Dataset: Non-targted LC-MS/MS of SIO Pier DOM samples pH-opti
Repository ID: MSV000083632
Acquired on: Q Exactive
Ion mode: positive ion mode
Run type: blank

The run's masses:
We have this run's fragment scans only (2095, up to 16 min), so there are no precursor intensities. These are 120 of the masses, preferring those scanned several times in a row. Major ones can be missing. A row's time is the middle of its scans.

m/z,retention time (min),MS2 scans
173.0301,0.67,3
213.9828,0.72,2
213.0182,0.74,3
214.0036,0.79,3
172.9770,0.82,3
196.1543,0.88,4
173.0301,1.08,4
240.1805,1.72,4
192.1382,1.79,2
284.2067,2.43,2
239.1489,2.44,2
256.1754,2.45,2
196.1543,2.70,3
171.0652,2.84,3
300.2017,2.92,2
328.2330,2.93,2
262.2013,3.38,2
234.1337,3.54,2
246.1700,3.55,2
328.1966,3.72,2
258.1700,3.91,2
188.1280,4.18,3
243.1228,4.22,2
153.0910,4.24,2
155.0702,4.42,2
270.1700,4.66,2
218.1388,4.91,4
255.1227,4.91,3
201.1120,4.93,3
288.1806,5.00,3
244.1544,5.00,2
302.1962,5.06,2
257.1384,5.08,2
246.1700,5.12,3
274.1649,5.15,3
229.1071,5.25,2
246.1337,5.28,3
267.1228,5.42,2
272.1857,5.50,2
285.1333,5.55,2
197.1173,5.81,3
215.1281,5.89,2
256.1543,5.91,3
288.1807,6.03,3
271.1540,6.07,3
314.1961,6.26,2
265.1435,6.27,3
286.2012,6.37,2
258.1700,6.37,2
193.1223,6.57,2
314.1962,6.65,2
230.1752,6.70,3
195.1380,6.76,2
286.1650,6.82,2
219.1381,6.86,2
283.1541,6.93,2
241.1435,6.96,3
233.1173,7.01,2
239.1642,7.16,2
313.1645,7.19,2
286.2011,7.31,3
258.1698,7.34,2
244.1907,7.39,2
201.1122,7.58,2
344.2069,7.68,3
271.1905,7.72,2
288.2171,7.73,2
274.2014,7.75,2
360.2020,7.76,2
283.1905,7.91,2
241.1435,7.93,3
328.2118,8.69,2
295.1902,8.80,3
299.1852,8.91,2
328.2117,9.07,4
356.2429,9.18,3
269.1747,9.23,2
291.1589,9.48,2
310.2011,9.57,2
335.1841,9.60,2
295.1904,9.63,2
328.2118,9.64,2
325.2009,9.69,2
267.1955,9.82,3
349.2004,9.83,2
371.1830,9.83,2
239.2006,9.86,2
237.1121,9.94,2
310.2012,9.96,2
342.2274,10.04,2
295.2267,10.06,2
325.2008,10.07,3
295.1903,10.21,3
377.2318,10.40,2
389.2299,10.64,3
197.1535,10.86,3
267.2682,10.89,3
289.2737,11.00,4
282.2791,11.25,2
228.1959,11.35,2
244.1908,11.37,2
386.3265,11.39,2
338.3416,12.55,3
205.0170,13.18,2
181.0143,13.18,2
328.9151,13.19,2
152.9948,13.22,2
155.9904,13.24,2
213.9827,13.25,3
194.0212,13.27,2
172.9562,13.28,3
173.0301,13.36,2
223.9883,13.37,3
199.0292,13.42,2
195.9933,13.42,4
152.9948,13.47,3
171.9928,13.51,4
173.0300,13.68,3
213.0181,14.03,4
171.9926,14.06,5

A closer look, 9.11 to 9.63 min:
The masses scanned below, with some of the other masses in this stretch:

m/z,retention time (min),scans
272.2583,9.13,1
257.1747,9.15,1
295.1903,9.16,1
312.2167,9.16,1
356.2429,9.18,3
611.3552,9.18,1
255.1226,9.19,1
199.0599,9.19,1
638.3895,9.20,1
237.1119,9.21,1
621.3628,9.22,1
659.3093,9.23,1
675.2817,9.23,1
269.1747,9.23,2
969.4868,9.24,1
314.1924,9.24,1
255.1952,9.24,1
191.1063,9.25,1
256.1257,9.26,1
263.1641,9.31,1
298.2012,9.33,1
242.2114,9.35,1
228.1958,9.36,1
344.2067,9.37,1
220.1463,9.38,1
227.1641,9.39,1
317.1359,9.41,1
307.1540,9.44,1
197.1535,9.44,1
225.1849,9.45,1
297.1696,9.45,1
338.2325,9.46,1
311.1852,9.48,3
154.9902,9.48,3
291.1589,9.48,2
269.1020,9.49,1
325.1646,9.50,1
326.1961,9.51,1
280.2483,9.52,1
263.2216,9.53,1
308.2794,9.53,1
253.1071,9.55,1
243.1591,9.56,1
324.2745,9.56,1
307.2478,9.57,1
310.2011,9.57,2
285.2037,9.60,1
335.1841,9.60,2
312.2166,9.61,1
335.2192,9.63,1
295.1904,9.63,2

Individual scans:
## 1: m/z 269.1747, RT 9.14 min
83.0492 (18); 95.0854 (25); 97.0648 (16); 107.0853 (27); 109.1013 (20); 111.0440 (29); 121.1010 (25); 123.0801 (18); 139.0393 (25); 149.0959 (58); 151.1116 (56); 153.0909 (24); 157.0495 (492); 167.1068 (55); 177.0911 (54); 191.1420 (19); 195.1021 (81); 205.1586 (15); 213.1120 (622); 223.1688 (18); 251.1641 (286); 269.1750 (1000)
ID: Likely formula C15H24O4 ([M+H]+, ion C15H25O4+).
Annotated peaks: 107.0853 = C8H11+; 111.0440 = C6H7O2+; 121.1010 = C9H13+; 139.0393 = C7H7O3+; 149.0959 = C10H13O+; 151.1116 = C10H15O+; 157.0495 = C7H9O4+; 167.1068 = C10H15O2+; 195.1021 = C11H15O3+; 213.1120 = C11H17O4+; 251.1641 = C15H23O3+; 269.1750 = C15H25O4+ precursor

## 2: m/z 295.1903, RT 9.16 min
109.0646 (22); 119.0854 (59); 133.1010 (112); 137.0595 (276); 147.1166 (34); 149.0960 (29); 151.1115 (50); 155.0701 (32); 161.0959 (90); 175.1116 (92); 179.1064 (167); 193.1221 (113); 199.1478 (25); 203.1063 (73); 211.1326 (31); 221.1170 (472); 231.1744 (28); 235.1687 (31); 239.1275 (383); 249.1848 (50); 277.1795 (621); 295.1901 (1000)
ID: The ion is C17H27O4+.
Annotated peaks: 119.0854 = C9H11+; 133.1010 = C10H13+; 137.0595 = C8H9O2+; 147.1166 = C11H15+; 149.0960 = C10H13O+; 151.1115 = C10H15O+; 155.0701 = C8H11O3+; 161.0959 = C11H13O+; 175.1116 = C12H15O+; 179.1064 = C11H15O2+; 193.1221 = C12H17O2+; 199.1478 = C15H19+; 211.1326 = C12H19O3+; 221.1170 = C13H17O3+; 231.1744 = C16H23O+; 235.1687 = C15H23O2+; 239.1275 = C13H19O4+; 249.1848 = C16H25O2+; 277.1795 = C17H25O3+; 295.1901 = C17H27O4+ precursor

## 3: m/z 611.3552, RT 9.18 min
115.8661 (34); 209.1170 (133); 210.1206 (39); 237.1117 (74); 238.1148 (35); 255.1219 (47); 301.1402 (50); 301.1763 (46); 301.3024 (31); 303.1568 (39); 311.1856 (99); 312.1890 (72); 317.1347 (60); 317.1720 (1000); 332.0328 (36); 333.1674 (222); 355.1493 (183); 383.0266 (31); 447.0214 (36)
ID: Tentative composition C34H52NaO8+.
Annotated peaks: 209.1170 = C12H17O3+; 237.1117 = C13H17O4+; 255.1219 = C13H19O5+; 301.1402 = C16H22NaO4+; 301.1763 = C17H26NaO3+; 311.1856 = C17H27O5+; 317.1347 = C16H22NaO5+; 317.1720 = C17H26NaO4+; 333.1674 = C17H26NaO5+

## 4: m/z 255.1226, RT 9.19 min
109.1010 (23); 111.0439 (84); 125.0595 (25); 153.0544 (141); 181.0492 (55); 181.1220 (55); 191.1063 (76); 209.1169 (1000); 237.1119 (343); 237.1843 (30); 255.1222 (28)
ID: The ion is C13H19O5+.
Annotated peaks: 111.0439 = C6H7O2+; 153.0544 = C8H9O3+; 181.0492 = C9H9O4+; 181.1220 = C11H17O2+; 191.1063 = C12H15O2+; 209.1169 = C12H17O3+; 237.1119 = C13H17O4+; 255.1222 = C13H19O5+ precursor

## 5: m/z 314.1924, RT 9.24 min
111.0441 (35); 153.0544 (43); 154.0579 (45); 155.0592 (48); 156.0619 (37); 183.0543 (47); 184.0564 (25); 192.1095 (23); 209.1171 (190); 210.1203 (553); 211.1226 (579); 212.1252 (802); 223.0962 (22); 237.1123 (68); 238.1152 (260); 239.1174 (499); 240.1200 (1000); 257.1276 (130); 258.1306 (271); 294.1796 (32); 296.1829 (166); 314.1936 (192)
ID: Neutral losses: H2O to 296.1829, C4H8 to 258.1306.

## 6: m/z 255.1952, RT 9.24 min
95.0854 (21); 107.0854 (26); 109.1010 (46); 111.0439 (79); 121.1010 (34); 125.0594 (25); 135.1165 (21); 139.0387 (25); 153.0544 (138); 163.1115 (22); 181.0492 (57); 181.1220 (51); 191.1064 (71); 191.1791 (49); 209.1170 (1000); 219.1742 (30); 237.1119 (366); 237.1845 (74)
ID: Likely formula C15H26O3 ([M+H]+, ion C15H27O3+). Much of the strong signal is not assigned to this ion.

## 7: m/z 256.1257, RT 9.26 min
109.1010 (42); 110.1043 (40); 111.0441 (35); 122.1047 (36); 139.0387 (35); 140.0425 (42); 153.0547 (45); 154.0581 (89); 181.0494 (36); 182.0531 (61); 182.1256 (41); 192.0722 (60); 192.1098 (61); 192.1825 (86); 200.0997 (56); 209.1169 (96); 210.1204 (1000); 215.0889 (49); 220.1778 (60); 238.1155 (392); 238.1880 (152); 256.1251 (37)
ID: Tentative composition C13H19O5+. What was isolated is the M+1 isotope of that ion.

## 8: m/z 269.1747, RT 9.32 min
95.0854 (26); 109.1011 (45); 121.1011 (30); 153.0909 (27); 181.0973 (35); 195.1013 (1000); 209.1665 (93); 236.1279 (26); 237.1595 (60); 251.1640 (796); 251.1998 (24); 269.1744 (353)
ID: Likely formula C15H24O4 ([M+H]+, ion C15H25O4+).
Annotated peaks: 109.1011 = C8H13+; 195.1013 = C11H15O3+; 251.1640 = C15H23O3+; 269.1744 = C15H25O4+ precursor

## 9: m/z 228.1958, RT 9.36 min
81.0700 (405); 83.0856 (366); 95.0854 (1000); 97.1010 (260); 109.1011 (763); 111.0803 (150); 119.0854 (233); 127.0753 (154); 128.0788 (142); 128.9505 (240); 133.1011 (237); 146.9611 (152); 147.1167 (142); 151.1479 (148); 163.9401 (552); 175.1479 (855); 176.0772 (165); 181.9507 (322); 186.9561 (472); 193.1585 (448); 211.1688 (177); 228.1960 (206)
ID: The ion is C13H26NO2+. Class: Fatty Acyls.
Annotated peaks: 81.0700 = C6H9+; 83.0856 = C6H11+; 95.0854 = C7H11+; 97.1010 = C7H13+; 109.1011 = C8H13+; 111.0803 = C7H11O+; 119.0854 = C9H11+; 127.0753 = C7H11O2+; 133.1011 = C10H13+; 147.1167 = C11H15+; 151.1479 = C11H19+; 175.1479 = C13H19+; 193.1585 = C13H21O+; 211.1688 = C13H23O2+; 228.1960 = C13H26NO2+ precursor

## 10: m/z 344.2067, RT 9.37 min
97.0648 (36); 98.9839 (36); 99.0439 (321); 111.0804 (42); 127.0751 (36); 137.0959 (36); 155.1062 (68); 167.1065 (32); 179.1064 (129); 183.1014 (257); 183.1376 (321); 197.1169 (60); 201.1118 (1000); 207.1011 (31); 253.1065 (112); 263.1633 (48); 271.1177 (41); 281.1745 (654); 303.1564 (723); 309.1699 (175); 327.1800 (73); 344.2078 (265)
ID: The ion is C17H30NO6+. Another ion of the same compound would help confirm this.
Annotated peaks: 99.0439 = C5H7O2+; 111.0804 = C7H11O+; 155.1062 = C9H15O2+; 179.1064 = C11H15O2+; 183.1014 = C10H15O3+; 183.1376 = C11H19O2+; 197.1169 = C11H17O3+; 201.1118 = C10H17O4+; 263.1633 = C16H23O3+; 271.1177 = C13H19O6+; 281.1745 = C16H25O4+; 309.1699 = C17H25O5+; 327.1800 = C17H27O6+; 344.2078 = C17H30NO6+ precursor

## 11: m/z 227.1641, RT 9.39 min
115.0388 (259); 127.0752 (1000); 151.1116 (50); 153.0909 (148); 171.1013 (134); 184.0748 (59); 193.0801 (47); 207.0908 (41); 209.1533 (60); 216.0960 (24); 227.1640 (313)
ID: The ion is C13H23O3+.
Annotated peaks: 115.0388 = C5H7O3+; 127.0752 = C7H11O2+; 151.1116 = C10H15O+; 153.0909 = C9H13O2+; 171.1013 = C9H15O3+; 209.1533 = C13H21O2+; 227.1640 = C13H23O3+ precursor

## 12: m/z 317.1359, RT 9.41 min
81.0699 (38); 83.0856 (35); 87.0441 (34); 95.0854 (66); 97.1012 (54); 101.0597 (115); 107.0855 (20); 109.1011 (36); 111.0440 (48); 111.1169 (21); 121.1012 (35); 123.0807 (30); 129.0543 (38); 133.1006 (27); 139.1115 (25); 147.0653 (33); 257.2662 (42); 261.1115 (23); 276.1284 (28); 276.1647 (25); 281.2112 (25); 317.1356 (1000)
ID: Fragments with one fitting formula: 147.0653 C6H11O4+, 139.1115 C9H15O+, 133.1006 C10H13+, 129.0543 C6H9O3+, 121.1012 C9H13+, 111.1169 C8H15+, 111.0440 C6H7O2+, 109.1011 C8H13+, 107.0855 C8H11+, 101.0597 C5H9O2+, 97.1012 C7H13+, 95.0854 C7H11+, 87.0441 C4H7O2+, 83.0856 C6H11+, 81.0699 C6H9+. Tentative formulas, best first: C11H26O8P+ 0.21.

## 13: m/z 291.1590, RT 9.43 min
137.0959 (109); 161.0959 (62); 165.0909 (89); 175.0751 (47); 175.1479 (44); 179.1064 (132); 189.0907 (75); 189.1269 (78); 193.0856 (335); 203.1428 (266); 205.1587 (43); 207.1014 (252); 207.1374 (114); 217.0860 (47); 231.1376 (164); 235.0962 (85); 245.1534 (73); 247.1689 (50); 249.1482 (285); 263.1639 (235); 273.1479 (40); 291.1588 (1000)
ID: The ion is C17H23O4+.
Annotated peaks: 137.0959 = C9H13O+; 161.0959 = C11H13O+; 165.0909 = C10H13O2+; 175.0751 = C11H11O2+; 175.1479 = C13H19+; 179.1064 = C11H15O2+; 189.0907 = C12H13O2+; 189.1269 = C13H17O+; 193.0856 = C11H13O3+; 203.1428 = C14H19O+; 205.1587 = C14H21O+; 207.1014 = C12H15O3+; 207.1374 = C13H19O2+; 217.0860 = C13H13O3+; 231.1376 = C15H19O2+; 235.0962 = C13H15O4+; 245.1534 = C16H21O2+; 247.1689 = C16H23O2+; 249.1482 = C15H21O3+; 263.1639 = C16H23O3+; 273.1479 = C17H21O3+; 291.1588 = C17H23O4+ precursor

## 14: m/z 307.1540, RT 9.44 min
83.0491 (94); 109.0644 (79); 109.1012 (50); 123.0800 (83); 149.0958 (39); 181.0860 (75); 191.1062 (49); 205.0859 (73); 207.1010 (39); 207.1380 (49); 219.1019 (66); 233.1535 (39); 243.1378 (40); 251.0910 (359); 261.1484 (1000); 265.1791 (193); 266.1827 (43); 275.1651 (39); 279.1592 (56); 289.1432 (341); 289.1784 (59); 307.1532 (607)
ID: Likely formula C17H22O5 ([M+H]+, ion C17H23O5+).
Annotated peaks: 83.0491 = C5H7O+; 109.0644 = C7H9O+; 109.1012 = C8H13+; 181.0860 = C10H13O3+; 191.1062 = C12H15O2+; 205.0859 = C12H13O3+; 207.1380 = C13H19O2+; 219.1019 = C13H15O3+; 251.0910 = C13H15O5+; 261.1484 = C16H21O3+; 279.1592 = C16H23O4+; 289.1432 = C17H21O4+; 307.1532 = C17H23O5+ precursor

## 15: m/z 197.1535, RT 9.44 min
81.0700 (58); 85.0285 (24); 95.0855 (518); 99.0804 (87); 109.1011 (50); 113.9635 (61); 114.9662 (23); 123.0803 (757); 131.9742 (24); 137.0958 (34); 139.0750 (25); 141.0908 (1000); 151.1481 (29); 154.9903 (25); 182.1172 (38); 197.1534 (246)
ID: The ion is C12H21O2+.
Annotated peaks: 81.0700 = C6H9+; 95.0855 = C7H11+; 99.0804 = C6H11O+; 109.1011 = C8H13+; 141.0908 = C8H13O2+; 197.1534 = C12H21O2+ precursor

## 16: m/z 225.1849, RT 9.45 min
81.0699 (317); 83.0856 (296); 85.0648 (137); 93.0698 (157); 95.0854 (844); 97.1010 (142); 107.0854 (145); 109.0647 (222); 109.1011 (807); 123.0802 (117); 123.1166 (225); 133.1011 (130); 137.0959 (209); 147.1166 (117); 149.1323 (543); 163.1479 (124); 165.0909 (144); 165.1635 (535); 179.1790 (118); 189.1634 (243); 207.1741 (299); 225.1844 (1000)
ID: The ion is C14H25O2+.
Annotated peaks: 81.0699 = C6H9+; 83.0856 = C6H11+; 85.0648 = C5H9O+; 93.0698 = C7H9+; 95.0854 = C7H11+; 97.1010 = C7H13+; 107.0854 = C8H11+; 109.0647 = C7H9O+; 109.1011 = C8H13+; 123.1166 = C9H15+; 137.0959 = C9H13O+; 147.1166 = C11H15+; 149.1323 = C11H17+; 163.1479 = C12H19+; 165.1635 = C12H21+; 179.1790 = C13H23+; 189.1634 = C14H21+; 207.1741 = C14H23O+; 225.1844 = C14H25O2+ precursor

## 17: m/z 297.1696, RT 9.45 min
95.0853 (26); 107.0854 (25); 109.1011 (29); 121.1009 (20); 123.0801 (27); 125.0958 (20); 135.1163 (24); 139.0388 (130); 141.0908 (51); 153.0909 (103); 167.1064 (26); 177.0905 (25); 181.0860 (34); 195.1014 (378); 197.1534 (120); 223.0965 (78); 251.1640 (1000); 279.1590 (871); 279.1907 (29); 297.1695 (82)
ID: Likely formula C16H24O5 ([M+H]+, ion C16H25O5+).
Annotated peaks: 139.0388 = C7H7O3+; 141.0908 = C8H13O2+; 153.0909 = C9H13O2+; 195.1014 = C11H15O3+; 197.1534 = C12H21O2+; 223.0965 = C12H15O4+; 251.1640 = C15H23O3+; 279.1590 = C16H23O4+; 297.1695 = C16H25O5+ precursor

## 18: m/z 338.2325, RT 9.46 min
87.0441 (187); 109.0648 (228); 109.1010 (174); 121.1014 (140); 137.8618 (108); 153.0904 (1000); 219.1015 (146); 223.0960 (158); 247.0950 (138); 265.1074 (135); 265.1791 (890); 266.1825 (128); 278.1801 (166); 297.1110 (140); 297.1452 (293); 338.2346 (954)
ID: Tentative composition C19H32NO4+.
Annotated peaks: 87.0441 = C4H7O2+; 109.0648 = C7H9O+; 109.1010 = C8H13+; 121.1014 = C9H13+; 153.0904 = C9H13O2+; 223.0960 = C12H15O4+; 265.1791 = C16H25O3+; 338.2346 = C19H32NO4+ precursor

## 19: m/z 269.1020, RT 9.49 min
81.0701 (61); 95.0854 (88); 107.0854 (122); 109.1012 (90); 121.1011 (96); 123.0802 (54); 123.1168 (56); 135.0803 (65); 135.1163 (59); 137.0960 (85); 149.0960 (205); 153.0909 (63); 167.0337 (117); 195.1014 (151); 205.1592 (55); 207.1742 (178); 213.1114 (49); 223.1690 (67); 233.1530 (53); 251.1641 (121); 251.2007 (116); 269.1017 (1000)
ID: Likely formula C13H16O6 ([M+H]+, ion C13H17O6+).
Annotated peaks: 81.0701 = C6H9+; 95.0854 = C7H11+; 107.0854 = C8H11+; 109.1012 = C8H13+; 121.1011 = C9H13+; 123.1168 = C9H15+; 135.0803 = C9H11O+; 135.1163 = C10H15+; 137.0960 = C9H13O+; 149.0960 = C10H13O+; 153.0909 = C9H13O2+; 167.0337 = C8H7O4+; 195.1014 = C11H15O3+; 213.1114 = C11H17O4+; 269.1017 = C13H17O6+ precursor

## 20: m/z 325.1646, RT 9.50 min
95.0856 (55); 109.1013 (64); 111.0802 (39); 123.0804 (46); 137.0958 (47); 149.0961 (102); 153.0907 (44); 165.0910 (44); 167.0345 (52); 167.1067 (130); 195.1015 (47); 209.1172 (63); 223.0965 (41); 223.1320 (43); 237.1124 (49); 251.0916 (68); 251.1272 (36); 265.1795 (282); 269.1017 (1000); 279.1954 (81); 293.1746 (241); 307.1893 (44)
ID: Likely formula C17H24O6 ([M+H]+, ion C17H25O6+).
Annotated peaks: 95.0856 = C7H11+; 109.1013 = C8H13+; 137.0958 = C9H13O+; 149.0961 = C10H13O+; 153.0907 = C9H13O2+; 165.0910 = C10H13O2+; 167.0345 = C8H7O4+; 167.1067 = C10H15O2+; 195.1015 = C11H15O3+; 209.1172 = C12H17O3+; 223.0965 = C12H15O4+; 223.1320 = C13H19O3+; 237.1124 = C13H17O4+; 251.0916 = C13H15O5+; 269.1017 = C13H17O6+

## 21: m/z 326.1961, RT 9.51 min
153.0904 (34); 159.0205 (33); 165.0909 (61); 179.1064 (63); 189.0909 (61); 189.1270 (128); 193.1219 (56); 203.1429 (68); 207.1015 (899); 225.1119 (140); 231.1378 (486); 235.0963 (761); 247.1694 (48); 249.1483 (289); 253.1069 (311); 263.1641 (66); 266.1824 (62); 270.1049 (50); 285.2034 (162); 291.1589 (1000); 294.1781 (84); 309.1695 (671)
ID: Likely formula C17H24O5 ([M+NH4]+, ion C17H28NO5+).
Annotated peaks: 165.0909 = C10H13O2+; 179.1064 = C11H15O2+; 189.1270 = C13H17O+; 193.1219 = C12H17O2+; 203.1429 = C14H19O+; 207.1015 = C12H15O3+; 225.1119 = C12H17O4+; 231.1378 = C15H19O2+; 247.1694 = C16H23O2+; 249.1483 = C15H21O3+; 253.1069 = C13H17O5+; 263.1641 = C16H23O3+; 291.1589 = C17H23O4+; 309.1695 = C17H25O5+

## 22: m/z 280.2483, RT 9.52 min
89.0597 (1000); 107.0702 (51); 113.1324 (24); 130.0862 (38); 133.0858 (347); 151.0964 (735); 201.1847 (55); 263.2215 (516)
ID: Likely formula C14H30O4 ([M+NH4]+, ion C14H34NO4+).
Annotated peaks: 107.0702 = C4H11O3+; 151.0964 = C6H15O4+; 201.1847 = C12H25O2+; 263.2215 = C14H31O4+
Chance of each structure for C14H30O4 [M+NH4]+: 2-[2-(2-octoxyethoxy)ethoxy]ethanol, CCCCCCCCOCCOCCOCCO (0.43); other (0.57)

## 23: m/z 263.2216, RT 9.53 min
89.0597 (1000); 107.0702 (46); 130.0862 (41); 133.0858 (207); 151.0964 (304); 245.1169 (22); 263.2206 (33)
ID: Elutes with scan 22, and together they fit one molecule, C14H30O4, as [M+NH4]+ there and [M+H]+ here. That would make the ion C14H31O4+.
Annotated peaks: 107.0702 = C4H11O3+; 151.0964 = C6H15O4+; 263.2206 = C14H31O4+ precursor

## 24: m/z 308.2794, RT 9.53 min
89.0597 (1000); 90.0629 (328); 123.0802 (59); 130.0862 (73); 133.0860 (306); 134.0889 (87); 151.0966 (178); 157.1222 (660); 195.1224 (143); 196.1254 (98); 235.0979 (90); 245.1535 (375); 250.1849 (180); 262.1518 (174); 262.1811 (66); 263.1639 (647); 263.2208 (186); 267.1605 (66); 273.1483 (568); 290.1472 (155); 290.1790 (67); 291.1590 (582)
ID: Tentative composition C16H38NO4+. The call may need more than this one scan.

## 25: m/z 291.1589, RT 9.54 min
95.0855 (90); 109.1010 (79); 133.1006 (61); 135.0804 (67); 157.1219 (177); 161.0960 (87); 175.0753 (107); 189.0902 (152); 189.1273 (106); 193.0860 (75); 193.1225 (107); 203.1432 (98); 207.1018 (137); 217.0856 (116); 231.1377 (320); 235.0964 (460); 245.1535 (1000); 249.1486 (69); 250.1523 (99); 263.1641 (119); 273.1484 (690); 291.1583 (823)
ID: Appears at about the same time as scan 21, and the two masses fit one molecule, C17H24O5, as [M+NH4]+ there and [M+H-H2O]+ here. So this ion is probably C17H23O4+.
Annotated peaks: 95.0855 = C7H11+; 133.1006 = C10H13+; 135.0804 = C9H11O+; 161.0960 = C11H13O+; 175.0753 = C11H11O2+; 189.0902 = C12H13O2+; 189.1273 = C13H17O+; 193.0860 = C11H13O3+; 203.1432 = C14H19O+; 207.1018 = C12H15O3+; 217.0856 = C13H13O3+; 231.1377 = C15H19O2+; 235.0964 = C13H15O4+; 245.1535 = C16H21O2+; 249.1486 = C15H21O3+; 263.1641 = C16H23O3+; 273.1484 = C17H21O3+; 291.1583 = C17H23O4+ precursor

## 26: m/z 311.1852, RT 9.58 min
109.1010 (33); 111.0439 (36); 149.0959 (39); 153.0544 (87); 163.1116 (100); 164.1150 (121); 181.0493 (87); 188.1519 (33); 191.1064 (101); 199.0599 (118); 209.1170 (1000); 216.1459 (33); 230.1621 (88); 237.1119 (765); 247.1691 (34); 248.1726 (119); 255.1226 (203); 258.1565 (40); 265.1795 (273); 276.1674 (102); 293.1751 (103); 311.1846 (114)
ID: The ion is C17H27O5+.
Annotated peaks: 153.0544 = C8H9O3+; 163.1116 = C11H15O+; 181.0493 = C9H9O4+; 191.1064 = C12H15O2+; 199.0599 = C9H11O5+; 209.1170 = C12H17O3+; 237.1119 = C13H17O4+; 255.1226 = C13H19O5+; 265.1795 = C16H25O3+; 293.1751 = C17H25O4+; 311.1846 = C17H27O5+ precursor

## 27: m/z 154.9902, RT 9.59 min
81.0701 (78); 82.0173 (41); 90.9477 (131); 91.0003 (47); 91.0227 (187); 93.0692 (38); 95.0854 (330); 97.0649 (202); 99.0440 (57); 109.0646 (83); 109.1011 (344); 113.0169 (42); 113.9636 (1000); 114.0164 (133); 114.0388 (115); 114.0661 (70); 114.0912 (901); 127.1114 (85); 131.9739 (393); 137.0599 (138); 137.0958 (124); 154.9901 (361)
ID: Reads as iron adduct ion (FeC4H7N2O+). A better scan would help confirm this.

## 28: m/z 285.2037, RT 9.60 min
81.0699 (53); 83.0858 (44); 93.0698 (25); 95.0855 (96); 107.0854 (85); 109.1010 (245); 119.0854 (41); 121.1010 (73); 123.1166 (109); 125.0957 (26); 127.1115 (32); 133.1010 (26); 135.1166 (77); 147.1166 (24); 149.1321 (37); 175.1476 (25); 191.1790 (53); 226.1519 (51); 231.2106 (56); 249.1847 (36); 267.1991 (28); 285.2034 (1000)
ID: Appears at about the same time as scan 22, and together they fit one molecule, C14H30O4, as [M+NH4]+ there and [M+Na]+ here. Tentatively 2-[2-(2-octoxyethoxy)ethoxy]ethanol, CCCCCCCCOCCOCCOCCO (C14H30O4, [M+Na]+). Class: Organooxygen compounds. Another ion of the same compound would help confirm this.
Annotated peaks: 81.0699 = C6H9+; 83.0858 = C6H11+; 93.0698 = C7H9+; 95.0855 = C7H11+; 107.0854 = C8H11+; 109.1010 = C8H13+; 119.0854 = C9H11+; 121.1010 = C9H13+; 123.1166 = C9H15+; 125.0957 = C8H13O+; 127.1115 = C8H15O+; 133.1010 = C10H13+; 135.1166 = C10H15+; 147.1166 = C11H15+; 149.1321 = C11H17+; 175.1476 = C13H19+; 191.1790 = C14H23+; 285.2034 = C14H30NaO4+ precursor

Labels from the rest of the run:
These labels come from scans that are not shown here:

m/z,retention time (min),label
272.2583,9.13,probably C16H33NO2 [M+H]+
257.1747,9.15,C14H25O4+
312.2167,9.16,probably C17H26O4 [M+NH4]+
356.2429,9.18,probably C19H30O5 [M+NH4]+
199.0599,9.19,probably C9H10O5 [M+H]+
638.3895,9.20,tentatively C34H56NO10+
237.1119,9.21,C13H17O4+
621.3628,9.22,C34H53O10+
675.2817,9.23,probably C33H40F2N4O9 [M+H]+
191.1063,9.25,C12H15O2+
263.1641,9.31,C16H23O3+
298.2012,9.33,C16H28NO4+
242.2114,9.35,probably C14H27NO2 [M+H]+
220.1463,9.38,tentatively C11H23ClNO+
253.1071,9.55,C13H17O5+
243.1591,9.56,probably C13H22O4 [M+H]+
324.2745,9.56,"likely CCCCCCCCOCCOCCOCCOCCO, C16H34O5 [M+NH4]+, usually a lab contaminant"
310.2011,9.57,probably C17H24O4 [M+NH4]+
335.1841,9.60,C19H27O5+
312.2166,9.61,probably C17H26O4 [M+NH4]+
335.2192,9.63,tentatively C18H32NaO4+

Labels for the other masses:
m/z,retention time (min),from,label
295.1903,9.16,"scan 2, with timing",probably [M+H]+ of the molecule that gives 312.2167 (C17H26O4)
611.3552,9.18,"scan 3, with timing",probably [2M+Na]+ of the molecule that gives 312.2167 (C17H26O4)
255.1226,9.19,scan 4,C13H19O5+
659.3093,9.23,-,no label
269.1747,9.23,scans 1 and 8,probably C15H24O4 [M+H]+
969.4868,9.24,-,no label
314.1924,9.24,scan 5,no label
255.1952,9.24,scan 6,probably C15H26O3 [M+H]+ (the spectrum may be mixed)
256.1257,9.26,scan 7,perhaps an isotope peak of C13H19O5+
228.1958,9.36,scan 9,C13H26NO2+
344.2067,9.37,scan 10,probably C17H30NO6+
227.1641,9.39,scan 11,C13H23O3+
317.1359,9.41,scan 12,no label
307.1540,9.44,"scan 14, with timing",probably [M+H-H2O]+ of the molecule that gives 325.1646 (C17H24O6)
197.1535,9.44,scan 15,C12H21O2+
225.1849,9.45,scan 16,C14H25O2+
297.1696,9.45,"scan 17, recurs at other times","probably C16H24O5 [M+H]+ (perhaps background, or a peak's tail)"
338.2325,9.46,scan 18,tentatively C19H32NO4+
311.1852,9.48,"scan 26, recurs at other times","C17H27O5+ (perhaps background, or a peak's tail)"
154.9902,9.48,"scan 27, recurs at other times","probably an iron adduct ion (perhaps background, or a peak's tail)"
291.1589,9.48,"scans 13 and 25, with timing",probably [M+H-H2O]+ of the molecule that gives 326.1961 (C17H24O5)
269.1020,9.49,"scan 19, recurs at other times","probably C13H16O6 [M+H]+ (perhaps background, or a peak's tail)"
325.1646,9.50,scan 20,probably C17H24O6 [M+H]+
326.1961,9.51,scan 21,probably C17H24O5 [M+NH4]+
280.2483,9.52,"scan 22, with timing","probably [M+NH4]+ of the molecule that gives 285.2037 (tentatively 2-[2-(2-octoxyethoxy)ethoxy]ethanol), usually a lab contaminant"
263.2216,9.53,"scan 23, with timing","probably [M+H]+ of the molecule that gives 285.2037 (tentatively 2-[2-(2-octoxyethoxy)ethoxy]ethanol), usually a lab contaminant"
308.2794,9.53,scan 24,tentatively C16H38NO4+
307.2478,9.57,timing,"probably [M+H]+ of the molecule that gives 324.2745 (likely CCCCCCCCOCCOCCOCCOCCO), usually a lab contaminant"
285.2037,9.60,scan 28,"tentatively 2-[2-(2-octoxyethoxy)ethoxy]ethanol, C14H30O4 [M+Na]+, usually a lab contaminant"
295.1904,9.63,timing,probably [M+H]+ of the molecule that gives 312.2166 (C17H26O4)

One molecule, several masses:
- At 9.16 min, 3 masses probably come from one molecule, C17H26O4: 312.2167 [M+NH4]+, 295.1903 [M+H]+ and 611.3552 [2M+Na]+.
- At 9.50 min, 2 masses probably come from one molecule, C17H24O6: 325.1646 [M+H]+ and 307.1540 [M+H-H2O]+.
- At 9.51 min, 2 masses probably come from one molecule, C17H24O5: 326.1961 [M+NH4]+ and 291.1589 [M+H-H2O]+.
- At 9.56 min, 2 masses probably come from one molecule, likely CCCCCCCCOCCOCCOCCOCCO (C16H34O5), usually a lab contaminant: 324.2745 [M+NH4]+ and 307.2478 [M+H]+.
- At 9.60 min, 3 masses probably come from one molecule, tentatively 2-[2-(2-octoxyethoxy)ethoxy]ethanol (C14H30O4), usually a lab contaminant: 285.2037 [M+Na]+, 263.2216 [M+H]+ and 280.2483 [M+NH4]+.
- At 9.61 min, 2 masses probably come from one molecule, C17H26O4: 312.2166 [M+NH4]+ and 295.1904 [M+H]+.